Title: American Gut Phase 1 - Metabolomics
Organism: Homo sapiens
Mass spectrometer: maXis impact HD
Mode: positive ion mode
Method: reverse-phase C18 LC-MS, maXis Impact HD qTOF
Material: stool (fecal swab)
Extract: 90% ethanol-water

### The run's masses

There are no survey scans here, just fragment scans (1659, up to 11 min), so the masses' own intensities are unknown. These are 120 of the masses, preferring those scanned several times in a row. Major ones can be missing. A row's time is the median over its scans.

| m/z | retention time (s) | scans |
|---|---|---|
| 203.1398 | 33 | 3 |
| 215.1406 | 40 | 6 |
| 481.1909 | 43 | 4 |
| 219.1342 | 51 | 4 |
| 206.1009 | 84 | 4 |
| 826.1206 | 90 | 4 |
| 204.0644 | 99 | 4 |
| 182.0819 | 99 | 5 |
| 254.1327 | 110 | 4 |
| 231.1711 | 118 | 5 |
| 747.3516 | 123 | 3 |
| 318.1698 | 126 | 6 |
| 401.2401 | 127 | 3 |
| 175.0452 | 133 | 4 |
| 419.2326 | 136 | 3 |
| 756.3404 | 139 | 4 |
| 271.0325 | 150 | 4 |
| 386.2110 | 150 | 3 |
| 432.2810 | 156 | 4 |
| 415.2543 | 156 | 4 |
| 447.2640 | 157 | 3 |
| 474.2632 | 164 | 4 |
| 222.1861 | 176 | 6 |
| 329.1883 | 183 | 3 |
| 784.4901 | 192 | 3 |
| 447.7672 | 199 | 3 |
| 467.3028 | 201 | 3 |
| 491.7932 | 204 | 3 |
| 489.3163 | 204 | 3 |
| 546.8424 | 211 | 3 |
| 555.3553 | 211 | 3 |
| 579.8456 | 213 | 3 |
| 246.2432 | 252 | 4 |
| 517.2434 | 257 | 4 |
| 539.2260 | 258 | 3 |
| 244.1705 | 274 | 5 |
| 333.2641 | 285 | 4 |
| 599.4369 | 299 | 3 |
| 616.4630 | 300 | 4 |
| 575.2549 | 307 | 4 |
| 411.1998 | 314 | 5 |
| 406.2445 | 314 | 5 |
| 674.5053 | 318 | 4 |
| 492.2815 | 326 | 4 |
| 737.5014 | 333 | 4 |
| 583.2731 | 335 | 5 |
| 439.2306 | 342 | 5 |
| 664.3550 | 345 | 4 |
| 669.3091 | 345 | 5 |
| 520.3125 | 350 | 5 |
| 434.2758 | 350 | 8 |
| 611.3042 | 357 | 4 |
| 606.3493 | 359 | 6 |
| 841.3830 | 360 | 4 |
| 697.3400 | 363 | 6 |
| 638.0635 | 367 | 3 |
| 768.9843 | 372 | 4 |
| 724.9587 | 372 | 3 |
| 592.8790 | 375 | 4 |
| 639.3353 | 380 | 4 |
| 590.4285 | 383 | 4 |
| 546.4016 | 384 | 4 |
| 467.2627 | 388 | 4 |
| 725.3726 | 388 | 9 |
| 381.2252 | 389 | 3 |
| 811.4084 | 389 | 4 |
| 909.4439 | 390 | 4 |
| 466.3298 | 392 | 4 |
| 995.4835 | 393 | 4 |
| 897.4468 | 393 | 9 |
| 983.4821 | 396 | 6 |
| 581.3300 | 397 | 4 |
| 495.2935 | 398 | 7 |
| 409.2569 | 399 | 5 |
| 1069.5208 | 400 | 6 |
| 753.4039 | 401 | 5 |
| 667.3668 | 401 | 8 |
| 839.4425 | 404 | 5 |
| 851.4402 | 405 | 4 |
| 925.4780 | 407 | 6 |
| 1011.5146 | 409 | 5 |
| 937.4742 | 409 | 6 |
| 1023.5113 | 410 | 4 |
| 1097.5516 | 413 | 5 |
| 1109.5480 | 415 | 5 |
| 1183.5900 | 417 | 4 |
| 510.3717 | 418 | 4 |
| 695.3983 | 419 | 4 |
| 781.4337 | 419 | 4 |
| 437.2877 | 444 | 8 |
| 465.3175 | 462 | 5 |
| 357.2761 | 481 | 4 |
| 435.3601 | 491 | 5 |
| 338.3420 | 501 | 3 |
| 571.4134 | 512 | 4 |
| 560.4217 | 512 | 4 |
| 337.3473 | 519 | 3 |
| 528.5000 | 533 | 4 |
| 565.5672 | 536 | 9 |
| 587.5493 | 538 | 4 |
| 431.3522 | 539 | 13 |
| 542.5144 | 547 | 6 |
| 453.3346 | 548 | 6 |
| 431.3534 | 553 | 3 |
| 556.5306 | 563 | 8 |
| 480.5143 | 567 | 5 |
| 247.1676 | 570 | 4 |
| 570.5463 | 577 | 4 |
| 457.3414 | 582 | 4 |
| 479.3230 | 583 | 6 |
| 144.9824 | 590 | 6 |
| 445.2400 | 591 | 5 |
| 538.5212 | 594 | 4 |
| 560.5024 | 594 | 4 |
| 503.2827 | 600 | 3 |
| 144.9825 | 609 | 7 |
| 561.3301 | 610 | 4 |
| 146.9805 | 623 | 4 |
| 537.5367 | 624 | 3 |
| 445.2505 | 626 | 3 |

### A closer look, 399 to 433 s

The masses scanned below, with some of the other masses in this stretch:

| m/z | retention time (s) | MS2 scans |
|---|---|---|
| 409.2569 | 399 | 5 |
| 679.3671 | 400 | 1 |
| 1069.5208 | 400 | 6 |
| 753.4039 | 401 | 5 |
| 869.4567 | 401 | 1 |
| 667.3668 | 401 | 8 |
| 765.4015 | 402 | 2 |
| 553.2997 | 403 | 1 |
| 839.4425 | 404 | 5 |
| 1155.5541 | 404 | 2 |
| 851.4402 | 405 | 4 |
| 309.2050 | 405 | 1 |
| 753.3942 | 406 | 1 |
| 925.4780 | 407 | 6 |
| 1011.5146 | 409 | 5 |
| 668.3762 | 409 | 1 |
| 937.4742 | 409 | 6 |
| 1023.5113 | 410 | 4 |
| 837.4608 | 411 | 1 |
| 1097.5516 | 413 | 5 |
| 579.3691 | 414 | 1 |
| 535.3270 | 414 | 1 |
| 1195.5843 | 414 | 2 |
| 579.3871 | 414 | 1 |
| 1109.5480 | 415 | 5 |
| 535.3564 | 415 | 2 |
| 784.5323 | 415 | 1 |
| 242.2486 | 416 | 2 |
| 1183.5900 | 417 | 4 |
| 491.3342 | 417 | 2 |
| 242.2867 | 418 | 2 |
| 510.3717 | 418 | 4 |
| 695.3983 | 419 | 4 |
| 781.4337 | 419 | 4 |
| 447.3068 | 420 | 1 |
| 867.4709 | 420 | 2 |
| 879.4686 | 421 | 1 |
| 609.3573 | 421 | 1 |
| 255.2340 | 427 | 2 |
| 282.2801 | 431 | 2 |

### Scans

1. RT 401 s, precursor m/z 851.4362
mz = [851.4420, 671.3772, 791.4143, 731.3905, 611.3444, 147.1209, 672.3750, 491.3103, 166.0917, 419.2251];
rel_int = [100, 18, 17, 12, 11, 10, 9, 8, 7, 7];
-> Ion formula probably C42H68NaO16+. This scan alone may not settle the call.

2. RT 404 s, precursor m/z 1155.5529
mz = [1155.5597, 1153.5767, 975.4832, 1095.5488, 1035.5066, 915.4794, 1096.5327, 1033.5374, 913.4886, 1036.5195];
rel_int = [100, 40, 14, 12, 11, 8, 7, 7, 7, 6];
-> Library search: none. No formula scored well. Losses from the precursor: C6H12O6 to 975.4832.

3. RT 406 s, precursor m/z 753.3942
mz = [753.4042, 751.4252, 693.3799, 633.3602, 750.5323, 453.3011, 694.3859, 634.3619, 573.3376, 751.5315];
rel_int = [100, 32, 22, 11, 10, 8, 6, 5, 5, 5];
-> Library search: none. No formula scored well.

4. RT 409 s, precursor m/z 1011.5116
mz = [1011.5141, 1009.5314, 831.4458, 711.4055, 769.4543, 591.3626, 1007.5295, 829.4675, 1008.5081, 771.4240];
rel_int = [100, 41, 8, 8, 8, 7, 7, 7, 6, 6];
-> Ion formula probably C49H80NaO20+. Confidence 0.58.
Peaks:
- 1011.5141 C49H80NaO20+ precursor
- 831.4458 C43H68NaO14+
- 711.4055 C39H60NaO10+
- 591.3626 C35H52NaO6+

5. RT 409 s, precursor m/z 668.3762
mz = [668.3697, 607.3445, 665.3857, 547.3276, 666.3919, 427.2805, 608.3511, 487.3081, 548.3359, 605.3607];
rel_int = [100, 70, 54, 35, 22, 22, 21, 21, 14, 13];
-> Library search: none. No formula scored well.

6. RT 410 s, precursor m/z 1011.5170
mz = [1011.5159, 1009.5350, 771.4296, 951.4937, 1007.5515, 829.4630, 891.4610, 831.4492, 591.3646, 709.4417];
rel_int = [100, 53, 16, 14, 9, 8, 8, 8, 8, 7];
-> Ion formula probably C49H80NaO20+. This scan alone may not settle the call.

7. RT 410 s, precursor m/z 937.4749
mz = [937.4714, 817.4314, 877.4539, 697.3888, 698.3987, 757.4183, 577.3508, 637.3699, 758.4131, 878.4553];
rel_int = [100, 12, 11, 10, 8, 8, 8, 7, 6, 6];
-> Ion formula probably C46H74NaO18+. Confidence 0.89.
Peaks:
- 937.4714 C46H74NaO18+ precursor
- 877.4539 C44H70NaO16+ loss of C2H4O2
- 698.3987 C38H59NaO10+•
- 697.3888 C38H58NaO10+
- 637.3699 C36H54NaO8+
- 577.3508 C34H50NaO6+

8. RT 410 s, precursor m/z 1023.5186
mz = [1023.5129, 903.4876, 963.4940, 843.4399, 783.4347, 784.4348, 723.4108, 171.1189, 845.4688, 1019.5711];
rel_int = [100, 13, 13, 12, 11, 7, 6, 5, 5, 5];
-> Ion formula probably C50H80NaO20+. This scan alone may not settle the call. Confidence 0.75.
Ranked candidates for C50H80O20 [M+Na]+:
- COC1CC(OC2C(O)CC(OC3CCC4(C)C(=CCC5(O)C4CC(OC(C)=O)C4(C)C(O)(C(C)=O)CCC54O)C3)OC2C)OC(C)C1OC1CC(OC)C(OC2OC(C)C(O)C(OC)C2O)C(C)O1 (0.13)
- not listed (0.87)
Peaks:
- 1023.5129 C50H80NaO20+ precursor
- 843.4399 C42H67O17+
- 784.4348 C42H65NaO12+•

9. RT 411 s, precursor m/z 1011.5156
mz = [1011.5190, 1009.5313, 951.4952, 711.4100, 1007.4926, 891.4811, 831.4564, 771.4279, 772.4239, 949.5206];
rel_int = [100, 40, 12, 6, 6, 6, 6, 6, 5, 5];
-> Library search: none. No formula scored well. Losses from the precursor: C2H4O2 to 951.4952.

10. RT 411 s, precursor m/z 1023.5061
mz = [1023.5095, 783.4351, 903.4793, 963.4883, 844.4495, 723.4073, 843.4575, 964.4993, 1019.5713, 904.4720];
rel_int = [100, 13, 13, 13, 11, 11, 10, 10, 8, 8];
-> Ion formula probably C50H80NaO20+. This scan alone may not settle the call. Confidence 0.72.
Ranked candidates for C50H80O20 [M+Na]+:
- COC1CC(OC2C(O)CC(OC3CCC4(C)C(=CCC5(O)C4CC(OC(C)=O)C4(C)C(O)(C(C)=O)CCC54O)C3)OC2C)OC(C)C1OC1CC(OC)C(OC2OC(C)C(O)C(OC)C2O)C(C)O1 (0.11)
- not listed (0.89)
Peaks:
- 1023.5095 C50H80NaO20+ precursor
- 963.4883 C48H76NaO18+ loss of C2H4O2
- 904.4720 C46H73NaO16+•
- 723.4073 C40H60NaO10+

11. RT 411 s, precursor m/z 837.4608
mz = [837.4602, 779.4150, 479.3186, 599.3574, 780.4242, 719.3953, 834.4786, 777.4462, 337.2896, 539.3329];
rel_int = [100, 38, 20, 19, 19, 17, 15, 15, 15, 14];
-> Ion formula probably C42H70NaO15+. Confidence 0.62.
Peaks:
- 837.4602 C42H70NaO15+ precursor
- 599.3574 C33H52NaO8+
- 539.3329 C31H48NaO6+
- 479.3186 C24H47O9+
- 337.2896 C25H37+

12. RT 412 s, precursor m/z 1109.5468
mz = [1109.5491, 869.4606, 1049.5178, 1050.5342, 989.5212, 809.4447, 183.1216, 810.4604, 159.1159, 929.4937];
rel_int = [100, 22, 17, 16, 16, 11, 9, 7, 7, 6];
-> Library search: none. No formula scored well. Fragments with one fitting formula: 159.1159 C12H15+.

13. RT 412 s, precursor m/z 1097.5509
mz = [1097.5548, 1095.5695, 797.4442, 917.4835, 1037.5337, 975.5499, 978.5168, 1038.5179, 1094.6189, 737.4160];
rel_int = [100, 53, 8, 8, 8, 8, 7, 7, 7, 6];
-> Ion formula probably C53H86NaO22+. This scan alone may not settle the call.

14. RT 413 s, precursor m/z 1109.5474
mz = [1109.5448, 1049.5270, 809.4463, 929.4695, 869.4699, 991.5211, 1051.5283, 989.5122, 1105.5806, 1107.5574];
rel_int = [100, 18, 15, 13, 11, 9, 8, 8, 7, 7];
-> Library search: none. No formula scored well. Losses from the precursor: C2H4O2 to 1049.5270.

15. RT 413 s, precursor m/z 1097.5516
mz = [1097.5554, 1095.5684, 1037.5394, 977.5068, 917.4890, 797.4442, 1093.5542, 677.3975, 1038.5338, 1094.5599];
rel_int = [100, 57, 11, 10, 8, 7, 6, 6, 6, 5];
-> Ion formula probably C53H86NaO22+. This scan alone may not settle the call.

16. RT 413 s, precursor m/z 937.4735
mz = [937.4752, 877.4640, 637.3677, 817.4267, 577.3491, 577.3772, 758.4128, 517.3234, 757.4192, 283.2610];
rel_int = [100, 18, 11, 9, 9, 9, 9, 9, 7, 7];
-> Ion formula probably C46H74NaO18+. This scan alone may not settle the call. Confidence 0.82.
Peaks:
- 937.4752 C46H74NaO18+ precursor
- 637.3677 C36H54NaO8+
- 577.3491 C34H50NaO6+
- 517.3234 C23H49O12+
- 283.2610 C18H35O2+

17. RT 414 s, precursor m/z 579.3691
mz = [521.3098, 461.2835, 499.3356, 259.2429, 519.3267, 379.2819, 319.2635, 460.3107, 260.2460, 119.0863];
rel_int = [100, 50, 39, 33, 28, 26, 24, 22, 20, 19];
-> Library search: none. No formula scored well. Fragments with one fitting formula: 119.0863 C9H11+.

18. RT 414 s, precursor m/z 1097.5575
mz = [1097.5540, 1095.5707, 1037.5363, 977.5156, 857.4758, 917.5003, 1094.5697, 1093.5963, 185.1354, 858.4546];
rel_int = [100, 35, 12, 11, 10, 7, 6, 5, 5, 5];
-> Ion formula probably C53H86NaO22+. This scan alone may not settle the call.

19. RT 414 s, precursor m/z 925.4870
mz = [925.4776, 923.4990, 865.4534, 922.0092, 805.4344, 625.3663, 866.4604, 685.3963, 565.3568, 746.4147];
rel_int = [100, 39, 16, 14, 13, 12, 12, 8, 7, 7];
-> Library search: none. No formula scored well.

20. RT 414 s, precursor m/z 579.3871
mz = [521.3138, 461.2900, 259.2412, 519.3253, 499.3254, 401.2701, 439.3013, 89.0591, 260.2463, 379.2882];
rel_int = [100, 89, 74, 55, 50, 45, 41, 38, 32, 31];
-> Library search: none. No formula scored well. Fragments with one fitting formula: 89.0591 C4H9O2+.

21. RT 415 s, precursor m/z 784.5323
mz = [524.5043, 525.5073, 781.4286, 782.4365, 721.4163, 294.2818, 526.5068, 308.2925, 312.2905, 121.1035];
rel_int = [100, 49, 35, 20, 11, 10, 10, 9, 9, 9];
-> Tentatively the lipid PI-Cer 33:0;O3 (C39H78NO12P, [M+H]+). Confidence 0.58.
Peaks:
- 524.5043 C33H66NO3+
- 312.2905 C19H38NO2+
- 308.2925 C20H38NO+

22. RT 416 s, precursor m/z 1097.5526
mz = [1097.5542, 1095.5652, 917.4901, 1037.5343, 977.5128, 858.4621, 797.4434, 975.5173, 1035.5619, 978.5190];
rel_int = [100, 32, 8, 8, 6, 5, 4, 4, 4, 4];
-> Ion formula probably C53H86NaO22+. This scan alone may not settle the call.

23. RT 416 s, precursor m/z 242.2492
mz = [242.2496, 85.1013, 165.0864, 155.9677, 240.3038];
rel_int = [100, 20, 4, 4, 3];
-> Composition C15H32NO+; not identified further. This scan alone may not settle the call. Confidence 0.91.
Peaks:
- 242.2496 C15H32NO+ precursor
- 85.1013 C6H13+

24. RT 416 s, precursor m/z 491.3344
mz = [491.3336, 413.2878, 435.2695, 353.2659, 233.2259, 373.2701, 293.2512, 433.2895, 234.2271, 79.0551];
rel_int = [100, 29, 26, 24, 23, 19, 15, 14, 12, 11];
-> Ion formula probably C27H48NaO6+. Confidence 0.63.
Peaks:
- 491.3336 C27H48NaO6+ precursor
- 435.2695 C23H40NaO6+ loss of C4H8
- 433.2895 C24H42NaO5+ loss of C3H6O
- 413.2878 C21H42NaO6+ loss of C6H6
- 373.2701 C22H38NaO3+
- 233.2259 C17H29+
- 79.0551 C6H7+

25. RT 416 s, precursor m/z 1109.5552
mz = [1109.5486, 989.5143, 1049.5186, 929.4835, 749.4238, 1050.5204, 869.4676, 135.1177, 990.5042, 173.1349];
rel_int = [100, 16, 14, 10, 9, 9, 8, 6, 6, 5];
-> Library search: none. No formula scored well.

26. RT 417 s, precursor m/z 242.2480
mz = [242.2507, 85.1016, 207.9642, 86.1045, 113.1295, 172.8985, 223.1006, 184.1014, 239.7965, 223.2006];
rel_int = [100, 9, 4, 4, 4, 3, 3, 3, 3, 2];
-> Ion formula probably C15H32NO+.

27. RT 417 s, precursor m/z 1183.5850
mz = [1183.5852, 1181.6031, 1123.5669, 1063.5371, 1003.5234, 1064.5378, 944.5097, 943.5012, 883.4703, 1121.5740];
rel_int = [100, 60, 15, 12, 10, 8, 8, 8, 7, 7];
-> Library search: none. No formula scored well. Losses from the precursor: C2H4O2 to 1123.5669, C6H12O6 to 1003.5234.

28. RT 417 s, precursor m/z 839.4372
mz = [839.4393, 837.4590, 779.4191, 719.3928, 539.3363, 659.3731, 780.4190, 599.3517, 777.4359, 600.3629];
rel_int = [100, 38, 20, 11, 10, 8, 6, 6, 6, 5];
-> Ion formula probably C41H68NaO16+. This scan alone may not settle the call. Confidence 0.76.
Peaks:
- 839.4393 C41H68NaO16+ precursor
- 777.4359 C40H66NaO13+ loss of CH2O3
- 719.3928 C37H60NaO12+
- 659.3731 C35H56NaO10+
- 600.3629 C33H53NaO8+•
- 599.3517 C33H52NaO8+
- 539.3363 C31H48NaO6+

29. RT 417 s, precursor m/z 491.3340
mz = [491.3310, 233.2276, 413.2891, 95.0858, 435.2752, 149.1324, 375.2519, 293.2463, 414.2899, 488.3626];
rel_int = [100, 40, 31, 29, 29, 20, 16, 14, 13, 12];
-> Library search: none. No formula scored well. Fragments with one fitting formula: 149.1324 C11H17+, 95.0858 C7H11+.

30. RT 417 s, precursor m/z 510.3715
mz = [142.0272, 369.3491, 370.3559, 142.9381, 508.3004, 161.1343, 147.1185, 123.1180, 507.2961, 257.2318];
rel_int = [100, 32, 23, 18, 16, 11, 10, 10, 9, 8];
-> Composition C29H53NO4P+; not identified further.

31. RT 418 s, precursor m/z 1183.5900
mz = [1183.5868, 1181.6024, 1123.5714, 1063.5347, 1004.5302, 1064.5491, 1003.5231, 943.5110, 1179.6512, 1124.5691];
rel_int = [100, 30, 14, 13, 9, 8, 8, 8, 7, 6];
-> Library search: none. No formula scored well. Losses from the precursor: C2H4O2 to 1123.5714, C6H12O6 to 1003.5231.

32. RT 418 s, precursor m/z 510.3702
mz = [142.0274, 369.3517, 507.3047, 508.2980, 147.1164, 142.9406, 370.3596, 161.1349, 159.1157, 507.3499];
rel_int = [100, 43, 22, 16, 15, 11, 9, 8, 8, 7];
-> Composition C29H53NO4P+; not identified further.

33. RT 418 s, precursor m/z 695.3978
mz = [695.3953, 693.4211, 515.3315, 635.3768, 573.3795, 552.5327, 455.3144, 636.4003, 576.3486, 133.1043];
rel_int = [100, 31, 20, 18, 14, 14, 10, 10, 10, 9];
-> Ion formula probably C35H60NaO12+. This scan alone may not settle the call.

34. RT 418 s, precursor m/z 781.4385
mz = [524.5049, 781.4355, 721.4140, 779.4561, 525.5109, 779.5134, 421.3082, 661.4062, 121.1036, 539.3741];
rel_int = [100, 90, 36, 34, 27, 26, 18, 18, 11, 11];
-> Ion formula probably C41H65O14+. This scan alone may not settle the call. Some main peaks are unassigned, so the spectrum may be mixed.

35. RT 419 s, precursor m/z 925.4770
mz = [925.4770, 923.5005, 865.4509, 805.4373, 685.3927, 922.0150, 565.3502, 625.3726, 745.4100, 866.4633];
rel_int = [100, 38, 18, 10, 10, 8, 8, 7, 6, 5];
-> Ion formula probably C45H74NaO18+. Confidence 0.65.
Peaks:
- 925.4770 C45H74NaO18+ precursor
- 865.4509 C43H70NaO16+ loss of C2H4O2
- 745.4100 C39H62NaO12+
- 565.3502 C33H50NaO6+

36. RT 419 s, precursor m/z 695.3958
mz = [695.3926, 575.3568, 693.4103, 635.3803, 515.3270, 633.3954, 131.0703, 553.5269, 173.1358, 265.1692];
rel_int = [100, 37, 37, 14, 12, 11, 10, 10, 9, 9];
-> Ion formula probably C35H60NaO12+. This scan alone may not settle the call.

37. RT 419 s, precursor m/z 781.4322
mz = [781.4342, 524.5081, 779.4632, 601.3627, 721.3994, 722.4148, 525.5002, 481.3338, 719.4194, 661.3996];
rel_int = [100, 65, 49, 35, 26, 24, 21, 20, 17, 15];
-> Ion formula probably C41H65O14+. This scan alone may not settle the call.

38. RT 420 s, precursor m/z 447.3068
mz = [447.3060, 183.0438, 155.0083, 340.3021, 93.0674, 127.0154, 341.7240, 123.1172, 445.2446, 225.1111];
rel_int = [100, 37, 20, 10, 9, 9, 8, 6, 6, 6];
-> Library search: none. No formula scored well. Fragments with one fitting formula: 123.1172 C9H15+.

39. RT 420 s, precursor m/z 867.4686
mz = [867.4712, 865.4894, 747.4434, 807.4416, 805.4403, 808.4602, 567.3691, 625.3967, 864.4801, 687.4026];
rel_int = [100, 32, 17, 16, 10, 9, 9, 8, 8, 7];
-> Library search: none. No formula scored well. Losses from the precursor: C6H12O6 to 687.4026.

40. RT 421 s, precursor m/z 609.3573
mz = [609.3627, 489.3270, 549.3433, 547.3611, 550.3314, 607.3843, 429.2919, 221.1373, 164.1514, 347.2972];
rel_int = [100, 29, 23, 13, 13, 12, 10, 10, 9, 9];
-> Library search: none. No formula scored well. Losses from the precursor: C6H12O6 to 429.2919.

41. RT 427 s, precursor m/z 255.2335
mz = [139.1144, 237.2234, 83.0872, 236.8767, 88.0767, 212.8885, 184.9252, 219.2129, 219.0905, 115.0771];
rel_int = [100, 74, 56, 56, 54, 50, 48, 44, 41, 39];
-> Composition C16H31O2+; not identified further. This scan alone may not settle the call. Some main peaks are unassigned, so the spectrum may be mixed.

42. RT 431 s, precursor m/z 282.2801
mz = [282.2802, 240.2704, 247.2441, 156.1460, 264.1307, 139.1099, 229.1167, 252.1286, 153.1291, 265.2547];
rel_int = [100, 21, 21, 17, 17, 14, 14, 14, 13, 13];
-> Composition C18H36NO+; not identified further. This scan alone may not settle the call.

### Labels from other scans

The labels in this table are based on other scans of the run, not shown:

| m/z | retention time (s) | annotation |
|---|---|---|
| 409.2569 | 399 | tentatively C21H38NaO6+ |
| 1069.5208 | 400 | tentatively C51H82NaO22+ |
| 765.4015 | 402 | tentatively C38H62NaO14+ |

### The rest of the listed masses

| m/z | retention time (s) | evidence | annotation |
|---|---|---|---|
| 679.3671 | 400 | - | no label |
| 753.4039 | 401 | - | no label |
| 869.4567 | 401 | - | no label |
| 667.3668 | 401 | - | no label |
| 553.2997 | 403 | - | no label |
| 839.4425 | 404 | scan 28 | tentatively C41H68NaO16+ |
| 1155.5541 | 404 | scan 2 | no label |
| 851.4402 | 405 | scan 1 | tentatively C42H68NaO16+ |
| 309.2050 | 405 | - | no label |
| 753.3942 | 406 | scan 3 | no label |
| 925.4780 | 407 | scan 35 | tentatively C45H74NaO18+ |
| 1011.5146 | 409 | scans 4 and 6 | tentatively C49H80NaO20+ |
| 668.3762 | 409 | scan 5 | no label |
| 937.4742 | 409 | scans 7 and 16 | tentatively C46H74NaO18+ |
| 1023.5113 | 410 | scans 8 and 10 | tentatively C50H80NaO20+ |
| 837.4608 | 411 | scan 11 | tentatively C42H70NaO15+ |
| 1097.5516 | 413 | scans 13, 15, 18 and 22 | tentatively C53H86NaO22+ |
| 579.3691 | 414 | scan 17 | no label |
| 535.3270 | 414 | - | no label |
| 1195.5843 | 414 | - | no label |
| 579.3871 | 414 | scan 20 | no label |
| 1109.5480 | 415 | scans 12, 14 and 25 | no label |
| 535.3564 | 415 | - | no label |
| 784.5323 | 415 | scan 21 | tentatively PI-Cer 33:0;O3, C39H78NO12P [M+H]+ |
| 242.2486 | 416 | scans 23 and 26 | probably C15H32NO+ |
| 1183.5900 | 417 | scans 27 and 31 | no label |
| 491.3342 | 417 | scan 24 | tentatively C27H48NaO6+ |
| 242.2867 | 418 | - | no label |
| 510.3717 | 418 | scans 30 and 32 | probably C29H53NO4P+ |
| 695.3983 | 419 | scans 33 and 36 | tentatively C35H60NaO12+ |
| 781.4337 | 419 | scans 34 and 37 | tentatively C41H65O14+ (the spectrum may be mixed) |
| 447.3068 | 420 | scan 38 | no label |
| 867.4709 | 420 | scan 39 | no label |
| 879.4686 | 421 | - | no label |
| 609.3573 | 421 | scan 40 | no label |
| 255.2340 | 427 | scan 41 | probably C16H31O2+ (the spectrum may be mixed) |
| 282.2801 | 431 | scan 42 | probably C18H36NO+ |